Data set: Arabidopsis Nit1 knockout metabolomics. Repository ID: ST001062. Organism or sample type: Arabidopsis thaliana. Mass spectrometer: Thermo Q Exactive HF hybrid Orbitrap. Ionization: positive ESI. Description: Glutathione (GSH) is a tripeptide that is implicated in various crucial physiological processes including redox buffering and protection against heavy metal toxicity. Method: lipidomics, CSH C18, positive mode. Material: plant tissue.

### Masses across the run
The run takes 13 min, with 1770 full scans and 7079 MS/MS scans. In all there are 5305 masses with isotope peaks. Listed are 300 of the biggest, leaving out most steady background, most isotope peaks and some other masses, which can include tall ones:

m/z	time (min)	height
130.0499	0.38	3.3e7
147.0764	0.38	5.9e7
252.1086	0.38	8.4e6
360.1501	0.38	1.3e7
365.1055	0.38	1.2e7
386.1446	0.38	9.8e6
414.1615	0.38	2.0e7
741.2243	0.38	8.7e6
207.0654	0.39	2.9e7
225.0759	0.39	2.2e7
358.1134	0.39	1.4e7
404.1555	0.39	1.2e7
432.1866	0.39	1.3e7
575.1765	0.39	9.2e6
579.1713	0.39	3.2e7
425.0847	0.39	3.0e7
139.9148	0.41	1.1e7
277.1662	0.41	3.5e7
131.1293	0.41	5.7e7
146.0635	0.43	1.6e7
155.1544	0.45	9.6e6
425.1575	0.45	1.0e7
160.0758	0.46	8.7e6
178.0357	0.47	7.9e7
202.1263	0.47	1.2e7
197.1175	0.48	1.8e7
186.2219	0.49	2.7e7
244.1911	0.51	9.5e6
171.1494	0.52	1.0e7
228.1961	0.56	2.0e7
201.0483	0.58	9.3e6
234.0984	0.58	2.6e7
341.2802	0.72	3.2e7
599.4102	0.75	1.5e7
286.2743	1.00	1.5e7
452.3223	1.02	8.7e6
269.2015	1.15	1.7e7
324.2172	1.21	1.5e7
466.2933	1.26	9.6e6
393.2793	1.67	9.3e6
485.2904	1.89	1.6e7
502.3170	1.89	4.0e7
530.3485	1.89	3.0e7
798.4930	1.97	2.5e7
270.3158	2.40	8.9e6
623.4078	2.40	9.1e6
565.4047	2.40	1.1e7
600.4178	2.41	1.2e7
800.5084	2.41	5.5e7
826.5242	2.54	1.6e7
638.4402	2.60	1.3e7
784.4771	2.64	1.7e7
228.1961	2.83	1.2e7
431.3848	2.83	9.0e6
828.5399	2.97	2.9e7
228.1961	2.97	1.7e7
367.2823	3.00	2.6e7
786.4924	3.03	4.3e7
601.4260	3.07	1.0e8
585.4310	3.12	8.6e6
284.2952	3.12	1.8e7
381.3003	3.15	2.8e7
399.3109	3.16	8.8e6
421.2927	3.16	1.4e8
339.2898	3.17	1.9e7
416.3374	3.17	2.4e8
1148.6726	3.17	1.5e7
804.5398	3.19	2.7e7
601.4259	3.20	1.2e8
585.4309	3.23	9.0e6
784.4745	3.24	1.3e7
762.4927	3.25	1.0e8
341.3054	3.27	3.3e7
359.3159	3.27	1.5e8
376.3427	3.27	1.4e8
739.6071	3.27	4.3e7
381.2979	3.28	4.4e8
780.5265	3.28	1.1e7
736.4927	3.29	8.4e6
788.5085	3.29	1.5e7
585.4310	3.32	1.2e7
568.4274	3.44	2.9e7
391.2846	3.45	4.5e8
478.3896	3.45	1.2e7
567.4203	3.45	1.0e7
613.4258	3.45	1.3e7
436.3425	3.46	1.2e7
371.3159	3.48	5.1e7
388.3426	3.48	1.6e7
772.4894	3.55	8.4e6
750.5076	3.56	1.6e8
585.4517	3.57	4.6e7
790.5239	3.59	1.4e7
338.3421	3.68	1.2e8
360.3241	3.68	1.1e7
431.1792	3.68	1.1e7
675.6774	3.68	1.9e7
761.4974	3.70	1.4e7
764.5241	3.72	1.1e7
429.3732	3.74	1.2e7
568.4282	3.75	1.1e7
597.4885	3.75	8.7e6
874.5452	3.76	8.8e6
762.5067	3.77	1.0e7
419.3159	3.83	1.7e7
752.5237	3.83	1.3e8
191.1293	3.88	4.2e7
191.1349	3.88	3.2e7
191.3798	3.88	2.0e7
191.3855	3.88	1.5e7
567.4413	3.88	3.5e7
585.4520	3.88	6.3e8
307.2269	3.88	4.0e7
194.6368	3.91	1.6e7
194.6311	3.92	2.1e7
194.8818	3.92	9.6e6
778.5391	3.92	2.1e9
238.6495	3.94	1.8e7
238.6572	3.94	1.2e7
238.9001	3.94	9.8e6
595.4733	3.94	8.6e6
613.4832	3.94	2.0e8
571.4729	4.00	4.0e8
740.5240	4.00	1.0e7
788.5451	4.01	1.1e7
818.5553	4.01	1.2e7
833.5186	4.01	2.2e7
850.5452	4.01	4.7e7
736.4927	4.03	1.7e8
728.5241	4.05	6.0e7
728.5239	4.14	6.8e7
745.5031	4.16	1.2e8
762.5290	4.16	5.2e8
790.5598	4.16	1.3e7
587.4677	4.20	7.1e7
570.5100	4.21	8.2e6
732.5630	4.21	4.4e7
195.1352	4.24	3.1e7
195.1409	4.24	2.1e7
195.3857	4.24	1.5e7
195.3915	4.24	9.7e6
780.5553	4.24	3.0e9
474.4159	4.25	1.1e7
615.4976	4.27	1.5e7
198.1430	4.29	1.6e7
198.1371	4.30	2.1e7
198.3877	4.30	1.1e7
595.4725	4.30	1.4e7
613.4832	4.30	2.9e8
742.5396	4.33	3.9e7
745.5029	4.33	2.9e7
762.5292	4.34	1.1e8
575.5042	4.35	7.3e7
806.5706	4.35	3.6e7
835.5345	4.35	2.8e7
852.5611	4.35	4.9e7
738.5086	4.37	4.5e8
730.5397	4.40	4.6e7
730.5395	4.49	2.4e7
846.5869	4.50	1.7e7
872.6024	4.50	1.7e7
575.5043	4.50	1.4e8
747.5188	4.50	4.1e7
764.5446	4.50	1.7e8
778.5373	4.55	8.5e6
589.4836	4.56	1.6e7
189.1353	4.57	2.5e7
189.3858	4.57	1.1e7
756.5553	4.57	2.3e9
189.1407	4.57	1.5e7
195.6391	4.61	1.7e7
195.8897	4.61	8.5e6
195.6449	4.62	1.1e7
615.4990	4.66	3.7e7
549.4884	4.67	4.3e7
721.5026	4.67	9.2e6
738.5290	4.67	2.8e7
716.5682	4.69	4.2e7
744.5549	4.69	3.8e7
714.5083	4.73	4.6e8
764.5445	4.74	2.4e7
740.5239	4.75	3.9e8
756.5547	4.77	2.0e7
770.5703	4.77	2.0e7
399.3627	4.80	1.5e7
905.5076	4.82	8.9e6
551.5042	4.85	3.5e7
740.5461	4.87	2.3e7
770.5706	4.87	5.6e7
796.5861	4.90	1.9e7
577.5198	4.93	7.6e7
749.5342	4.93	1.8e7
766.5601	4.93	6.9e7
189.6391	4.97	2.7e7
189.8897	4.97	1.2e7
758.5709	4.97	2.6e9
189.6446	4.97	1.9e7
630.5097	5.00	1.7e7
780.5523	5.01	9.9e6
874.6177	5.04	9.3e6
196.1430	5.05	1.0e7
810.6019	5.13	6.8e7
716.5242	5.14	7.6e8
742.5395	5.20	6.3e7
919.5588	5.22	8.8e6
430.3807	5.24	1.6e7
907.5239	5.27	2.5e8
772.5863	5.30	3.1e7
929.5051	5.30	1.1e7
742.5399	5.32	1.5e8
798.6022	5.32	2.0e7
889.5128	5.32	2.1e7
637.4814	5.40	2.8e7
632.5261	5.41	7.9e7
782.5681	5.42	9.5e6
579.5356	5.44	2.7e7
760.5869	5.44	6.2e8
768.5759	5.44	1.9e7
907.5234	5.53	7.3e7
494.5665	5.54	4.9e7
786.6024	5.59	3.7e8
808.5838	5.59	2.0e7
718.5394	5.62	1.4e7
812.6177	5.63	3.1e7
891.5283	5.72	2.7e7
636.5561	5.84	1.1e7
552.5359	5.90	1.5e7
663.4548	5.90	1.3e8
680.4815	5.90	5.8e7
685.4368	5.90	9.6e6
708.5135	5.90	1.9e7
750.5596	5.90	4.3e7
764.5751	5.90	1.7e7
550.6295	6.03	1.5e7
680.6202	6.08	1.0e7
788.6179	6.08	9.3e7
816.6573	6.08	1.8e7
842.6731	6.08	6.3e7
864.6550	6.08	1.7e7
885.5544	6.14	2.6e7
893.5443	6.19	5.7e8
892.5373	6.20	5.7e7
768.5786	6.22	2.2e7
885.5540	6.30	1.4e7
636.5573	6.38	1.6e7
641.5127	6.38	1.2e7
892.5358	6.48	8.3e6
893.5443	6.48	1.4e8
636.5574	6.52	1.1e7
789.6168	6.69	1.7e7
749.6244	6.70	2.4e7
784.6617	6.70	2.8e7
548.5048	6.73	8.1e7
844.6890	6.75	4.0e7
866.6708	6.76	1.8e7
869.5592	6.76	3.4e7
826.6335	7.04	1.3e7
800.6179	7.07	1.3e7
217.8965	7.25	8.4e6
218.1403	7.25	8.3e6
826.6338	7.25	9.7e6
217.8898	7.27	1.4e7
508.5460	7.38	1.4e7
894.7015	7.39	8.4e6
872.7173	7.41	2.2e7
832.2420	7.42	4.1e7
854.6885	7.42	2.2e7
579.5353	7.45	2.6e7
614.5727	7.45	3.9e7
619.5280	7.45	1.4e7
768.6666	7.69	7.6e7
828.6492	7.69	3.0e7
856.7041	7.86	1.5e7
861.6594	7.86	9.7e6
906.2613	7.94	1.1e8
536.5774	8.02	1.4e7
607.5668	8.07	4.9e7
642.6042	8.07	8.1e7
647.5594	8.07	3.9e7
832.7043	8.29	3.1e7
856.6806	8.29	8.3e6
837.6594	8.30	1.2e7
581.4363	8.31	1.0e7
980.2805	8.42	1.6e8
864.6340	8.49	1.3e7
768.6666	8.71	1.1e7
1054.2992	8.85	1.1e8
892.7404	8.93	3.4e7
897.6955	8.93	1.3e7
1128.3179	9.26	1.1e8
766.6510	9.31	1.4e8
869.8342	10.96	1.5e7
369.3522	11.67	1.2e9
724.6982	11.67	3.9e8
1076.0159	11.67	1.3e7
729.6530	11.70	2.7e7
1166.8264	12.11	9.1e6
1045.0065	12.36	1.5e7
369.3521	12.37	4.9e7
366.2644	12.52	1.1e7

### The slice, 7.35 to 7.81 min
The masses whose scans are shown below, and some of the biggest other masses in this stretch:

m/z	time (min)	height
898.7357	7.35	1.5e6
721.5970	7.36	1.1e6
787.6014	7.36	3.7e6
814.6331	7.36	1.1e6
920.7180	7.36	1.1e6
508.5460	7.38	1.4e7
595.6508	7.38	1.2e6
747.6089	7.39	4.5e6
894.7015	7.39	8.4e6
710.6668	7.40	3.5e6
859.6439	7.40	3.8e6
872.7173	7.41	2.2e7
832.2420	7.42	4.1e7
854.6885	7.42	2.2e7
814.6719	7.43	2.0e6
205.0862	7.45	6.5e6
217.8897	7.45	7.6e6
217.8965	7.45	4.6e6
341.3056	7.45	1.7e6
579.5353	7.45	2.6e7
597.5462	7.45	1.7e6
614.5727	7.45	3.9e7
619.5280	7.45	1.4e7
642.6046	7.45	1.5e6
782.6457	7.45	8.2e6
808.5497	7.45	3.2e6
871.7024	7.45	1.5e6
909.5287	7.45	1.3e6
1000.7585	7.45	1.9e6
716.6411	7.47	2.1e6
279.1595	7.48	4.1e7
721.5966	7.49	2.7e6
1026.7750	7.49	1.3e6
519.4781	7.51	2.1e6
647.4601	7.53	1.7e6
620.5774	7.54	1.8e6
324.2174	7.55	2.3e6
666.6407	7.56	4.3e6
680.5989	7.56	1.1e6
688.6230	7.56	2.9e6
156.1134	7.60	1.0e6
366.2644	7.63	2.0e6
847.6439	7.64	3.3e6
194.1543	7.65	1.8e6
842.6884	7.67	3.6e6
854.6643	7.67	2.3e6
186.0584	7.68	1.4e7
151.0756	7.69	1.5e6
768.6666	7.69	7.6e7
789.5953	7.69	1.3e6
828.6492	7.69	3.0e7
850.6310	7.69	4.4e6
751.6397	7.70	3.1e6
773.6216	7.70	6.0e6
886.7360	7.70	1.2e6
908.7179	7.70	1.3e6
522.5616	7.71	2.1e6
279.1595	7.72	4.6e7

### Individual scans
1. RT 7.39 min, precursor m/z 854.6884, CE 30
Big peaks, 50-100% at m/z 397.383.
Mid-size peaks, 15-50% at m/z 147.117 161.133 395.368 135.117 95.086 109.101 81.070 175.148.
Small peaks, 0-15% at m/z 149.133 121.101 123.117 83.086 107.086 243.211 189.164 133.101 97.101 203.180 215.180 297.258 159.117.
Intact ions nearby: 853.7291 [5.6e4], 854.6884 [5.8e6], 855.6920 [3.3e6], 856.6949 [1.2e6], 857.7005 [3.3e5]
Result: CCC=CCC=CCC=CCCCCCCCC(=O)OCC1OC(OC2CCC3(C)C(=CCC4C3CCC3(C)C(C(C)CCC(CC)C(C)C)CCC43)C2)C(O)C(O)C1O or a close isomer (C53H88O7, [M+NH4]+). Confidence 0.93. Likely class: Steroids and steroid derivatives.
Peak formulas, by exact mass:
- 397.383 C29H49+
- 395.368 C29H47+
- 297.258 C22H33+
- 243.211 C18H27+
- 215.180 C16H23+
- 203.180 C15H23+
- 189.164 C14H21+
- 175.148 C13H19+
- 161.133 C12H17+
- 159.117 C12H15+
- 149.133 C11H17+
- 147.117 C11H15+
- 135.117 C10H15+
- 133.101 C10H13+
- 123.117 C9H15+
- 121.101 C9H13+
- 109.101 C8H13+
- 107.086 C8H11+
- 97.101 C7H13+
- 95.086 C7H11+
- 83.086 C6H11+
- 81.070 C6H9+

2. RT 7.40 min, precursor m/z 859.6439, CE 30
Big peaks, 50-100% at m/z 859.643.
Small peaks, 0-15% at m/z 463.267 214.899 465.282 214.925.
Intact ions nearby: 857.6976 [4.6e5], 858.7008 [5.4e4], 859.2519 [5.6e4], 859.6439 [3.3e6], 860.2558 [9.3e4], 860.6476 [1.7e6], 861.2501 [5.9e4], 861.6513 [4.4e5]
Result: Elutes with scan 1, and the two masses fit one molecule, C53H88O7, as [M+NH4]+ there and [M+Na]+ here. Likely CCC=CCC=CCC=CCCCCCCCC(=O)OCC1OC(OC2CCC3(C)C(=CCC4C3CCC3(C)C(C(C)CCC(CC)C(C)C)CCC43)C2)C(O)C(O)C1O or a close isomer (C53H88O7, [M+Na]+). Confidence 0.86. Likely class: Steroids and steroid derivatives. Another ion of the same compound would help confirm this.
Peak formulas, by exact mass:
- 859.643 precursor
- 465.282 C24H42NaO7+
- 463.267 C24H40NaO7+

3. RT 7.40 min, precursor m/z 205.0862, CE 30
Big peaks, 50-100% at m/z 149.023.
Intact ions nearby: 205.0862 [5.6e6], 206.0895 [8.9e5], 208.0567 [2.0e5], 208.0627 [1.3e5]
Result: Ion formula C12H13O3+; adduct and structure open. May be an in-source fragment. Confidence 0.99.
Peak formulas, by exact mass:
- 149.023 C8H5O3+ (loss of C4H8)

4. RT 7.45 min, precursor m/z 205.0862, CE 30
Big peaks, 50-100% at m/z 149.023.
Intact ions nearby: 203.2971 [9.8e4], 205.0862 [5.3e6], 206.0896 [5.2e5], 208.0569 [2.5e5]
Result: Ion formula C12H13O3+; adduct and structure open. May be an in-source fragment. Confidence 0.96.
Peak formulas, by exact mass:
- 149.023 C8H5O3+ (loss of C4H8)

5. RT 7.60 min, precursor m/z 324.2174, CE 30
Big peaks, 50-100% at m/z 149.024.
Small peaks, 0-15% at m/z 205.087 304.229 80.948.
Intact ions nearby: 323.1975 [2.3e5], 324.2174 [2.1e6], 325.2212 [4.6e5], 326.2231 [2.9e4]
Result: Likely formula C18H26O4 ([M+NH4]+, ion C18H30NO4+). Confidence 0.97. Likely class: Benzene and substituted derivatives.
Possible structures for C18H26O4 [M+NH4]+ (probability):
- 1-O-butyl 2-O-hexyl benzene-1,2-dicarboxylate, CCCCCCOC(=O)c1ccccc1C(=O)OCCCC, p=12%
- other, p=88%
Peak formulas, by exact mass:
- 149.024 C8H5O3+

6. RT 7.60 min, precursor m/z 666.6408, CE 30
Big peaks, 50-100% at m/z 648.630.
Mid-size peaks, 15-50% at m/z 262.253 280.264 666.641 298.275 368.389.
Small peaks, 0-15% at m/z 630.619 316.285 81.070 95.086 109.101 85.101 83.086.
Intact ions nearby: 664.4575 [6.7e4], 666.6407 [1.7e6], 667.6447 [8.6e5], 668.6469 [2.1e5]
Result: A weak lead: Cer 42:1;O3, C42H83NO4, [M+H]+. Confidence 0.51.
Peak formulas, by exact mass:
- 666.641 precursor
- 648.630 C42H82NO3+ (loss of H2O)
- 630.619 C42H80NO2+ (loss of 2 H2O)
- 368.389 C24H50NO+
- 316.285 C18H38NO3+
- 298.275 C18H36NO2+
- 280.264 C18H34NO+
- 262.253 C18H32N+
- 109.101 C8H13+
- 95.086 C7H11+
- 85.101 C6H13+
- 83.086 C6H11+
- 81.070 C6H9+

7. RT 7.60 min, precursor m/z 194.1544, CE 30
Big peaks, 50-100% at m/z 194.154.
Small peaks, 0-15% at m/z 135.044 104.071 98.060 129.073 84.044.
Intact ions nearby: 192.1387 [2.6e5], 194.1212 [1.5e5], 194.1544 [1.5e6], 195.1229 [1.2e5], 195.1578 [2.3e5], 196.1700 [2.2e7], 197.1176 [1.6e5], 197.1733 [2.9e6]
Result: Ion formula probably C12H20NO+. This spectrum alone may not be enough to confirm it.

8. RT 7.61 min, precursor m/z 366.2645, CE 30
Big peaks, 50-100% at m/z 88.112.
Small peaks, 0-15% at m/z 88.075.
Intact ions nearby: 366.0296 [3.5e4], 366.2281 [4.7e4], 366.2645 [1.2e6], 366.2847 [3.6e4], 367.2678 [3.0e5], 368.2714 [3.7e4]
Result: Ion formula probably C21H36NO4+. Confidence 0.78.
Peak formulas, by exact mass:
- 88.112 C5H14N+
- 88.075 C4H10NO+

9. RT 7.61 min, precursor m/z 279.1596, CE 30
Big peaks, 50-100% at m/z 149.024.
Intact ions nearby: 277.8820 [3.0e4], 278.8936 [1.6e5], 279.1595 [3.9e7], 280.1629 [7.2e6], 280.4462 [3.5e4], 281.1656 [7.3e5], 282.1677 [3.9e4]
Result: Tentatively Dibutyl phthalate, CCCCOC(=O)c1ccccc1C(=O)OCCCC or a related isomer (C16H22O4, [M+H]+). Confidence 0.61.
Possible structures for C16H22O4 [M+H]+ (probability):
- Dibutyl phthalate, CCCCOC(=O)c1ccccc1C(=O)OCCCC, p=48%
- Diisobutyl phthalate, CC(C)COC(=O)c1ccccc1C(=O)OCC(C)C, p=7%
- Octyl hydrogen phthalate, CCCCCCCCOC(=O)c1ccccc1C(=O)O, p=5%
- other, p=40%
Peak formulas, by exact mass:
- 149.024 C8H5O3+

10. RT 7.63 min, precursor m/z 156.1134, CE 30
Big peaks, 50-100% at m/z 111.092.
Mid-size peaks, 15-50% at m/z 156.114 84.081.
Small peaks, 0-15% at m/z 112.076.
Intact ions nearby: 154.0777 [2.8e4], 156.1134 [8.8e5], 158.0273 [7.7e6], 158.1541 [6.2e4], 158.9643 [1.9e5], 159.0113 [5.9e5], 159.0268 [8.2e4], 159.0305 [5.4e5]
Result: Likely formula C7H13N3O ([M+H]+, ion C7H14N3O+). Confidence 0.71.
Peak formulas, by exact mass:
- 156.114 precursor
- 112.076 C6H10NO+ (loss of CH4N2)
- 111.092 C6H11N2+ (loss of CH3NO)
- 84.081 C5H10N+ (loss of C2H4N2O)

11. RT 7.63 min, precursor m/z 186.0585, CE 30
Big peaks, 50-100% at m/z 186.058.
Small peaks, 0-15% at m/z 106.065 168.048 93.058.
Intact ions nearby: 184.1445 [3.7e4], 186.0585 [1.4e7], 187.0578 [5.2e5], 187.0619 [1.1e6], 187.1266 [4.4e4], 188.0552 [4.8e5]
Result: Ion formula probably C8H12NO2S+. This spectrum alone may not be enough to confirm it. Confidence 0.83.
Peak formulas, by exact mass:
- 186.058 precursor
- 168.048 C8H10NOS+ (loss of H2O)
- 106.065 C7H8N+ (loss of CH4O2S)
- 93.058 C6H7N+•

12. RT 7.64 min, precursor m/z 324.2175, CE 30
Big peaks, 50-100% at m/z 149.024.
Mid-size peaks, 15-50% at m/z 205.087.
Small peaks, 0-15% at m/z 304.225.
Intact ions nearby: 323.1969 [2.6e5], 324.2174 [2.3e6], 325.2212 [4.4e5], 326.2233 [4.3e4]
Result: Likely formula C18H26O4 ([M+NH4]+, ion C18H30NO4+). Confidence 0.98.
Possible structures for C18H26O4 [M+NH4]+ (probability):
- 1-O-butyl 2-O-hexyl benzene-1,2-dicarboxylate, CCCCCCOC(=O)c1ccccc1C(=O)OCCCC, p=12%
- other, p=88%
Peak formulas, by exact mass:
- 149.024 C8H5O3+

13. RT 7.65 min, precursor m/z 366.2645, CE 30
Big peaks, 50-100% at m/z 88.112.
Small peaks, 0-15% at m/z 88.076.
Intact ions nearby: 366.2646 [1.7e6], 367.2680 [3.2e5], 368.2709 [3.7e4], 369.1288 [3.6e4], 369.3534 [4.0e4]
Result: Ion formula probably C21H36NO4+. Confidence 0.81.
Peak formulas, by exact mass:
- 88.112 C5H14N+
- 88.076 C4H10NO+

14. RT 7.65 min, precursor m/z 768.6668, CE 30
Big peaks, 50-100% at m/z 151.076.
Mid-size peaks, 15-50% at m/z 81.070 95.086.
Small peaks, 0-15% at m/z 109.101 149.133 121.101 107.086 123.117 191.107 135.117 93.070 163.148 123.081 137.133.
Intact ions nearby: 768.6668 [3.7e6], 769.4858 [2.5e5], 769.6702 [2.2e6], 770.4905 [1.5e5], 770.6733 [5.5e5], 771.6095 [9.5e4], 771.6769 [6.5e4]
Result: Likely formula C53H82O2 ([M+NH4]+, ion C53H86NO2+). Confidence 0.75. Likely class: Prenol lipids.
Possible structures for C53H82O2 [M+NH4]+ (probability):
- plastochromanol 8, CC(C)=CCCC(C)=CCCC(C)=CCCC(C)=CCCC(C)=CCCC(C)=CCCC(C)=CCCC(C)=CCCC1(C)CCc2cc(O)c(C)c(C)c2O1, p=25%
- plastoquinol-9, CC(C)=CCCC(C)=CCCC(C)=CCCC(C)=CCCC(C)=CCCC(C)=CCCC(C)=CCCC(C)=CCCC(C)=CCc1cc(O)c(C)c(C)c1O, p=22%
- other, p=53%
Peak formulas, by exact mass:
- 191.107 C12H15O2+
- 163.148 C12H19+
- 151.076 C9H11O2+
- 149.133 C11H17+
- 137.133 C10H17+
- 135.117 C10H15+
- 123.117 C9H15+
- 123.081 C8H11O+
- 121.101 C9H13+
- 109.101 C8H13+
- 107.086 C8H11+
- 95.086 C7H11+
- 93.070 C7H9+
- 81.070 C6H9+

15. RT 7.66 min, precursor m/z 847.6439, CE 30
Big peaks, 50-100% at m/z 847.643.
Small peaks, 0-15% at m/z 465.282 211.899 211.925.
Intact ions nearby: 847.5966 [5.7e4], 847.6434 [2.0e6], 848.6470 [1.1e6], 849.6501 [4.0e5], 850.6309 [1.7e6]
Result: Likely CCCCCC=CCC=CCCCCCCCC(=O)OCC1OC(OC2CCC3(C)C(=CCC4C3CCC3(C)C(C(C)CCC(C)C(C)C)CCC43)C2)C(O)C(O)C1O or a close isomer (C52H88O7, [M+Na]+). Confidence 0.72.
Possible structures for C52H88O7 [M+Na]+ (probability):
- CCCCCC=CCC=CCCCCCCCC(=O)OCC1OC(OC2CCC3(C)C(=CCC4C3CCC3(C)C(C(C)CCC(C)C(C)C)CCC43)C2)C(O)C(O)C1O, p=42%
- CCCCCCCC=CCCCCCCCC(=O)OCC1OC(OC2CCC3(C)C(=CCC4C3CCC3(C)C(C(C)C=CC(CC)C(C)C)CCC43)C2)C(O)C(O)C1O, p=4%
- other, p=54%
Peak formulas, by exact mass:
- 847.643 precursor
- 465.282 C24H42NaO7+

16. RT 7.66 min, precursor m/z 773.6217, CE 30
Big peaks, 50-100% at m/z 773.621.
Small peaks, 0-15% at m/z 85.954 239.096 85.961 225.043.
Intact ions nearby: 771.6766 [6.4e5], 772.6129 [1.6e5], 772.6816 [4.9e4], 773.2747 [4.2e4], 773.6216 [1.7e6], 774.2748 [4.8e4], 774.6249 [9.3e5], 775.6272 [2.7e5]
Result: Comes out with scan 14, and together they fit one molecule, C53H82O2, as [M+NH4]+ there and [M+Na]+ here. The ion is then C53H82NaO2+.

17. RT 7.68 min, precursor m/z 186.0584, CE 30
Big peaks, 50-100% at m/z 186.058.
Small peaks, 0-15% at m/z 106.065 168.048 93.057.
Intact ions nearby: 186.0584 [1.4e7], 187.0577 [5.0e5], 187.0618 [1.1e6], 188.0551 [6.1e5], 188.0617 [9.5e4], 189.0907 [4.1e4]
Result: Ion formula probably C8H12NO2S+. This spectrum alone may not be enough to confirm it. Confidence 0.78.
Peak formulas, by exact mass:
- 186.058 precursor
- 168.048 C8H10NOS+ (loss of H2O)
- 106.065 C7H8N+ (loss of CH4O2S)
- 93.057 C6H7N+•

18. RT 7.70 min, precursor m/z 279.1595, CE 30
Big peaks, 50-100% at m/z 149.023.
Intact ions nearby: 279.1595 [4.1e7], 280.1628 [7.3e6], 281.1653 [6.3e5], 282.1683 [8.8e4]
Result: Tentatively Dibutyl phthalate, CCCCOC(=O)c1ccccc1C(=O)OCCCC or a related isomer (C16H22O4, [M+H]+). Confidence 0.64.
Possible structures for C16H22O4 [M+H]+ (probability):
- Dibutyl phthalate, CCCCOC(=O)c1ccccc1C(=O)OCCCC, p=48%
- Diisobutyl phthalate, CC(C)COC(=O)c1ccccc1C(=O)OCC(C)C, p=7%
- Octyl hydrogen phthalate, CCCCCCCCOC(=O)c1ccccc1C(=O)O, p=6%
- MEHP, CCCCC(CC)COC(=O)c1ccccc1C(=O)O, p=4%
- other, p=35%
Peak formulas, by exact mass:
- 149.023 C8H5O3+

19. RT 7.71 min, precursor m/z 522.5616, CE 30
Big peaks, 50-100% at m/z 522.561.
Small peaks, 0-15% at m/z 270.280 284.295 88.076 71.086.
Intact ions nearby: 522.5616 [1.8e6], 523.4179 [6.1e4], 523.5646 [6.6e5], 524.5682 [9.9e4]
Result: Ion formula C35H72NO+; adduct and structure open. Confidence 0.99.
Peak formulas, by exact mass:
- 522.561 precursor
- 284.295 C18H38NO+
- 270.280 C17H36NO+
- 88.076 C4H10NO+
- 71.086 C5H11+

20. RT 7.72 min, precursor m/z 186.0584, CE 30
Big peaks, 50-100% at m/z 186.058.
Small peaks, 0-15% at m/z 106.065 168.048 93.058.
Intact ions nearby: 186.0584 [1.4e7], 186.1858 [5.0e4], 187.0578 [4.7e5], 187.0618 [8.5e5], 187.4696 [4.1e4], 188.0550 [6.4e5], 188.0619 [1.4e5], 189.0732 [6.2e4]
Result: Ion formula probably C8H12NO2S+. This spectrum alone may not be enough to confirm it. Confidence 0.77.
Peak formulas, by exact mass:
- 186.058 precursor
- 168.048 C8H10NOS+ (loss of H2O)
- 106.065 C7H8N+ (loss of CH4O2S)
- 93.058 C6H7N+•

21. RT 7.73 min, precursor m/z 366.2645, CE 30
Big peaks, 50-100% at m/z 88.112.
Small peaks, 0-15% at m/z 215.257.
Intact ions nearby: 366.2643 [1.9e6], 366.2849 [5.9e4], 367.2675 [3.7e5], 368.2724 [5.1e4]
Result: Ion formula C21H36NO4+; adduct and structure open. This scan alone may not settle the call. Confidence 0.90.
Possible structures (probability):
- N-(3-methylbutyl)-3,4,5-tri(propan-2-yloxy)benzamide, CC(C)CCNC(=O)c1cc(OC(C)C)c(OC(C)C)c(OC(C)C)c1 as [M+H]+, p=8%
- CC(=O)C1(O)CCC2C3CCC4CC(O)CCC4(C)C3C(=O)CC21C as [M+NH4]+, p=3%
- other, p=89%
Peak formulas, by exact mass:
- 88.112 C5H14N+

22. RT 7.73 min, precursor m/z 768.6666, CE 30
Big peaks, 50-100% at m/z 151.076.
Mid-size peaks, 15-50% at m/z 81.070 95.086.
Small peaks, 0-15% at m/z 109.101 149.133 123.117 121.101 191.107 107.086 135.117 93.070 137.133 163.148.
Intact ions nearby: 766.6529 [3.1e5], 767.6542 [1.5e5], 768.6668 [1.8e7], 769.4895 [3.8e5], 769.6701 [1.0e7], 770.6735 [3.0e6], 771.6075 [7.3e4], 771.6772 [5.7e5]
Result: Likely formula C53H82O2 ([M+NH4]+, ion C53H86NO2+). Confidence 0.75.
Possible structures for C53H82O2 [M+NH4]+ (probability):
- plastochromanol 8, CC(C)=CCCC(C)=CCCC(C)=CCCC(C)=CCCC(C)=CCCC(C)=CCCC(C)=CCCC(C)=CCCC1(C)CCc2cc(O)c(C)c(C)c2O1, p=25%
- plastoquinol-9, CC(C)=CCCC(C)=CCCC(C)=CCCC(C)=CCCC(C)=CCCC(C)=CCCC(C)=CCCC(C)=CCCC(C)=CCc1cc(O)c(C)c(C)c1O, p=22%
- other, p=53%
Peak formulas, by exact mass:
- 191.107 C12H15O2+
- 163.148 C12H19+
- 151.076 C9H11O2+
- 149.133 C11H17+
- 137.133 C10H17+
- 135.117 C10H15+
- 123.117 C9H15+
- 121.101 C9H13+
- 109.101 C8H13+
- 107.086 C8H11+
- 95.086 C7H11+
- 93.070 C7H9+
- 81.070 C6H9+

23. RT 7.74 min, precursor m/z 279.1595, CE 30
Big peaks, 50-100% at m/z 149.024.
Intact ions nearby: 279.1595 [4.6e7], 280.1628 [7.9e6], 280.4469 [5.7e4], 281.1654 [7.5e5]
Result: Tentatively Dibutyl phthalate, CCCCOC(=O)c1ccccc1C(=O)OCCCC or a related isomer (C16H22O4, [M+H]+). Confidence 0.61.
Possible structures for C16H22O4 [M+H]+ (probability):
- Dibutyl phthalate, CCCCOC(=O)c1ccccc1C(=O)OCCCC, p=47%
- Diisobutyl phthalate, CC(C)COC(=O)c1ccccc1C(=O)OCC(C)C, p=6%
- Octyl hydrogen phthalate, CCCCCCCCOC(=O)c1ccccc1C(=O)O, p=5%
- other, p=42%
Peak formulas, by exact mass:
- 149.024 C8H5O3+

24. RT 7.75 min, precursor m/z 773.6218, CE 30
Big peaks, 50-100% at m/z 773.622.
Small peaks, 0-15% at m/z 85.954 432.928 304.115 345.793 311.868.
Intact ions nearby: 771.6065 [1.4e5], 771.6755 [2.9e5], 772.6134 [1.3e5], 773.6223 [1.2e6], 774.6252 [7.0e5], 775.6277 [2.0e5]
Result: Elutes with scan 14, and together they fit one molecule, C53H82O2, as [M+NH4]+ there and [M+Na]+ here. That would make the ion C53H82NaO2+.

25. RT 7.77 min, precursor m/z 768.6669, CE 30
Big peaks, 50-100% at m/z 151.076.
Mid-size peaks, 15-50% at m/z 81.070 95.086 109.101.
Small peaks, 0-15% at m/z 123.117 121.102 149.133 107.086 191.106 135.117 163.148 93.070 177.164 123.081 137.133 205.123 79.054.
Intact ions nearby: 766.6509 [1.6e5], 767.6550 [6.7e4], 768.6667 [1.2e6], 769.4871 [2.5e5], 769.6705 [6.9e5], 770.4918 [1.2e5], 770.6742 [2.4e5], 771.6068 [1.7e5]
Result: Likely formula C53H82O2 ([M+NH4]+, ion C53H86NO2+). Confidence 0.75. Likely class: Prenol lipids.
Possible structures for C53H82O2 [M+NH4]+ (probability):
- plastochromanol 8, CC(C)=CCCC(C)=CCCC(C)=CCCC(C)=CCCC(C)=CCCC(C)=CCCC(C)=CCCC(C)=CCCC1(C)CCc2cc(O)c(C)c(C)c2O1, p=25%
- plastoquinol-9, CC(C)=CCCC(C)=CCCC(C)=CCCC(C)=CCCC(C)=CCCC(C)=CCCC(C)=CCCC(C)=CCCC(C)=CCc1cc(O)c(C)c(C)c1O, p=22%
- other, p=53%
Peak formulas, by exact mass:
- 205.123 C13H17O2+
- 191.106 C12H15O2+
- 177.164 C13H21+
- 163.148 C12H19+
- 151.076 C9H11O2+
- 149.133 C11H17+
- 137.133 C10H17+
- 135.117 C10H15+
- 123.117 C9H15+
- 123.081 C8H11O+
- 121.102 C9H13+
- 109.101 C8H13+
- 107.086 C8H11+
- 95.086 C7H11+
- 93.070 C7H9+
- 81.070 C6H9+
- 79.054 C6H7+

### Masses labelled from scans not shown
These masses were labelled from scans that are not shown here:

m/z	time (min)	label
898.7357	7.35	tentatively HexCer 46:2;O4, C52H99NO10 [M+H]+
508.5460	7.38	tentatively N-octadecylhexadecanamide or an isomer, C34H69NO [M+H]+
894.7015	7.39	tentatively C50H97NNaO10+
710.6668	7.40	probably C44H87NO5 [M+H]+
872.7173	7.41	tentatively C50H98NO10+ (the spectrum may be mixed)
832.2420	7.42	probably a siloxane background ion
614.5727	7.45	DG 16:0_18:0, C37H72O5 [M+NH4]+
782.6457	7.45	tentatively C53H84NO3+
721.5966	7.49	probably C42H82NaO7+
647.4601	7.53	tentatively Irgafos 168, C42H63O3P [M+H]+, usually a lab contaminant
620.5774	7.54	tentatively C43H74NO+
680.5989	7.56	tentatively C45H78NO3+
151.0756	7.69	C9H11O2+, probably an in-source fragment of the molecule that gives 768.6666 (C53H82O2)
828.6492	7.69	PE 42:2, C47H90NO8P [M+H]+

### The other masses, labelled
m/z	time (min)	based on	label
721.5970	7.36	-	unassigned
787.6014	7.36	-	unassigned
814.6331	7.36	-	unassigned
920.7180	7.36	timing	probably [M+Na]+ of the molecule that gives 898.7357 (tentatively HexCer 46:2;O4)
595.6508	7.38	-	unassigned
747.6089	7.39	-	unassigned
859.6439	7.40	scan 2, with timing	probably [M+Na]+ of the molecule that gives 854.6885 (C53H88O7)
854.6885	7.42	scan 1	CCC=CCC=CCC=CCCCCCCCC(=O)OCC1OC(OC2CCC3(C)C(=CCC4C3CCC3(C)C(C(C)CCC(CC)C(C)C)CCC43)C2)C(O)C(O)C1O or an isomer, C53H88O7 [M+NH4]+
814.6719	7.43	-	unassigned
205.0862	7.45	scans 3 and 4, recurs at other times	C12H13O3+ (perhaps background, or a peak's tail)
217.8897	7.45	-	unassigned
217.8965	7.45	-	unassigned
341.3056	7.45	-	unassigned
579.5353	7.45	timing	probably [M+H-H2O]+ of the molecule that gives 614.5727 (DG 16:0_18:0)
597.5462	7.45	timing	probably [M+H]+ of the molecule that gives 614.5727 (DG 16:0_18:0)
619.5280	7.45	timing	probably [M+Na]+ of the molecule that gives 614.5727 (DG 16:0_18:0)
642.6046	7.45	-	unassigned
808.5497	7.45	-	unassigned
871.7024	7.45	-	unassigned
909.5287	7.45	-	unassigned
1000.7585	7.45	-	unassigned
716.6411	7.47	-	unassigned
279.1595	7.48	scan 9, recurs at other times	tentatively Dibutyl phthalate or an isomer, C16H22O4 [M+H]+, usually a lab contaminant (perhaps background, or a peak's tail)
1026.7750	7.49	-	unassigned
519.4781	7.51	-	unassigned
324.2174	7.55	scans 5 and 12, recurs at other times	probably C18H26O4 [M+NH4]+ (perhaps background, or a peak's tail)
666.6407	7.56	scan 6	tentatively Cer 42:1;O3, C42H83NO4 [M+H]+
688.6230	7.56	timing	probably [M+Na]+ of the molecule that gives 666.6407 (tentatively Cer 42:1;O3)
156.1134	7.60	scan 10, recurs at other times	probably C7H13N3O [M+H]+ (perhaps background, or a peak's tail)
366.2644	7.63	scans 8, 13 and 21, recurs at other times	tentatively C21H36NO4+ (perhaps background, or a peak's tail)
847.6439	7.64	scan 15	likely CCCCCC=CCC=CCCCCCCCC(=O)OCC1OC(OC2CCC3(C)C(=CCC4C3CCC3(C)C(C(C)CCC(C)C(C)C)CCC43)C2)C(O)C(O)C1O or an isomer, C52H88O7 [M+Na]+
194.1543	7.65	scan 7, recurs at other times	tentatively C12H20NO+ (perhaps background, or a peak's tail)
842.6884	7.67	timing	probably [M+NH4]+ of the molecule that gives 847.6439 (C52H88O7)
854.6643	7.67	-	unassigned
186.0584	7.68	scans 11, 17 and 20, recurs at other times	tentatively C8H12NO2S+ (perhaps background, or a peak's tail)
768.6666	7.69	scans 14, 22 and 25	probably C53H82O2 [M+NH4]+
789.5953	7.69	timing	probably [M+K]+ of the molecule that gives 768.6666 (C53H82O2)
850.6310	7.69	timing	probably [M+Na]+ of the molecule that gives 828.6492 (PE 42:2)
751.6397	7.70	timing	probably [M+H]+ of the molecule that gives 768.6666 (C53H82O2)
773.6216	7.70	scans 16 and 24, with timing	probably [M+Na]+ of the molecule that gives 768.6666 (C53H82O2)
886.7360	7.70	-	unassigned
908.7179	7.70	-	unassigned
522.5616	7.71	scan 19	C35H72NO+
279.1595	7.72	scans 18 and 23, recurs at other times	tentatively Dibutyl phthalate or an isomer, C16H22O4 [M+H]+, usually a lab contaminant (perhaps background, or a peak's tail)

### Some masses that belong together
- At 7.35 min, 2 masses probably come from one molecule, tentatively HexCer 46:2;O4 (C52H99NO10): 898.7357 [M+H]+ and 920.7180 [M+Na]+.
- At 7.42 min, 2 masses probably come from one molecule, CCC=CCC=CCC=CCCCCCCCC(=O)OCC1OC(OC2CCC3(C)C(=CCC4C3CCC3(C)C(C(C)CCC(CC)C(C)C)CCC43)C2)C(O)C(O)C1O or an isomer (C53H88O7): 854.6885 [M+NH4]+ and 859.6439 [M+Na]+.
- At 7.45 min, 4 masses probably come from one molecule, DG 16:0_18:0 (C37H72O5): 614.5727 [M+NH4]+, 597.5462 [M+H]+, 619.5280 [M+Na]+ and 579.5353 [M+H-H2O]+.
- At 7.56 min, 2 masses probably come from one molecule, tentatively Cer 42:1;O3 (C42H83NO4): 666.6407 [M+H]+ and 688.6230 [M+Na]+.
- At 7.64 min, 2 masses probably come from one molecule, likely CCCCCC=CCC=CCCCCCCCC(=O)OCC1OC(OC2CCC3(C)C(=CCC4C3CCC3(C)C(C(C)CCC(C)C(C)C)CCC43)C2)C(O)C(O)C1O or an isomer (C52H88O7): 847.6439 [M+Na]+ and 842.6884 [M+NH4]+.
- At 7.69 min, 2 masses probably come from one molecule, PE 42:2 (C47H90NO8P): 828.6492 [M+H]+ and 850.6310 [M+Na]+.
- At 7.69 min, 5 masses probably come from one molecule, C53H82O2: 768.6666 [M+NH4]+, 751.6397 [M+H]+, 773.6216 [M+Na]+, 789.5953 [M+K]+ and 151.0756 fragment.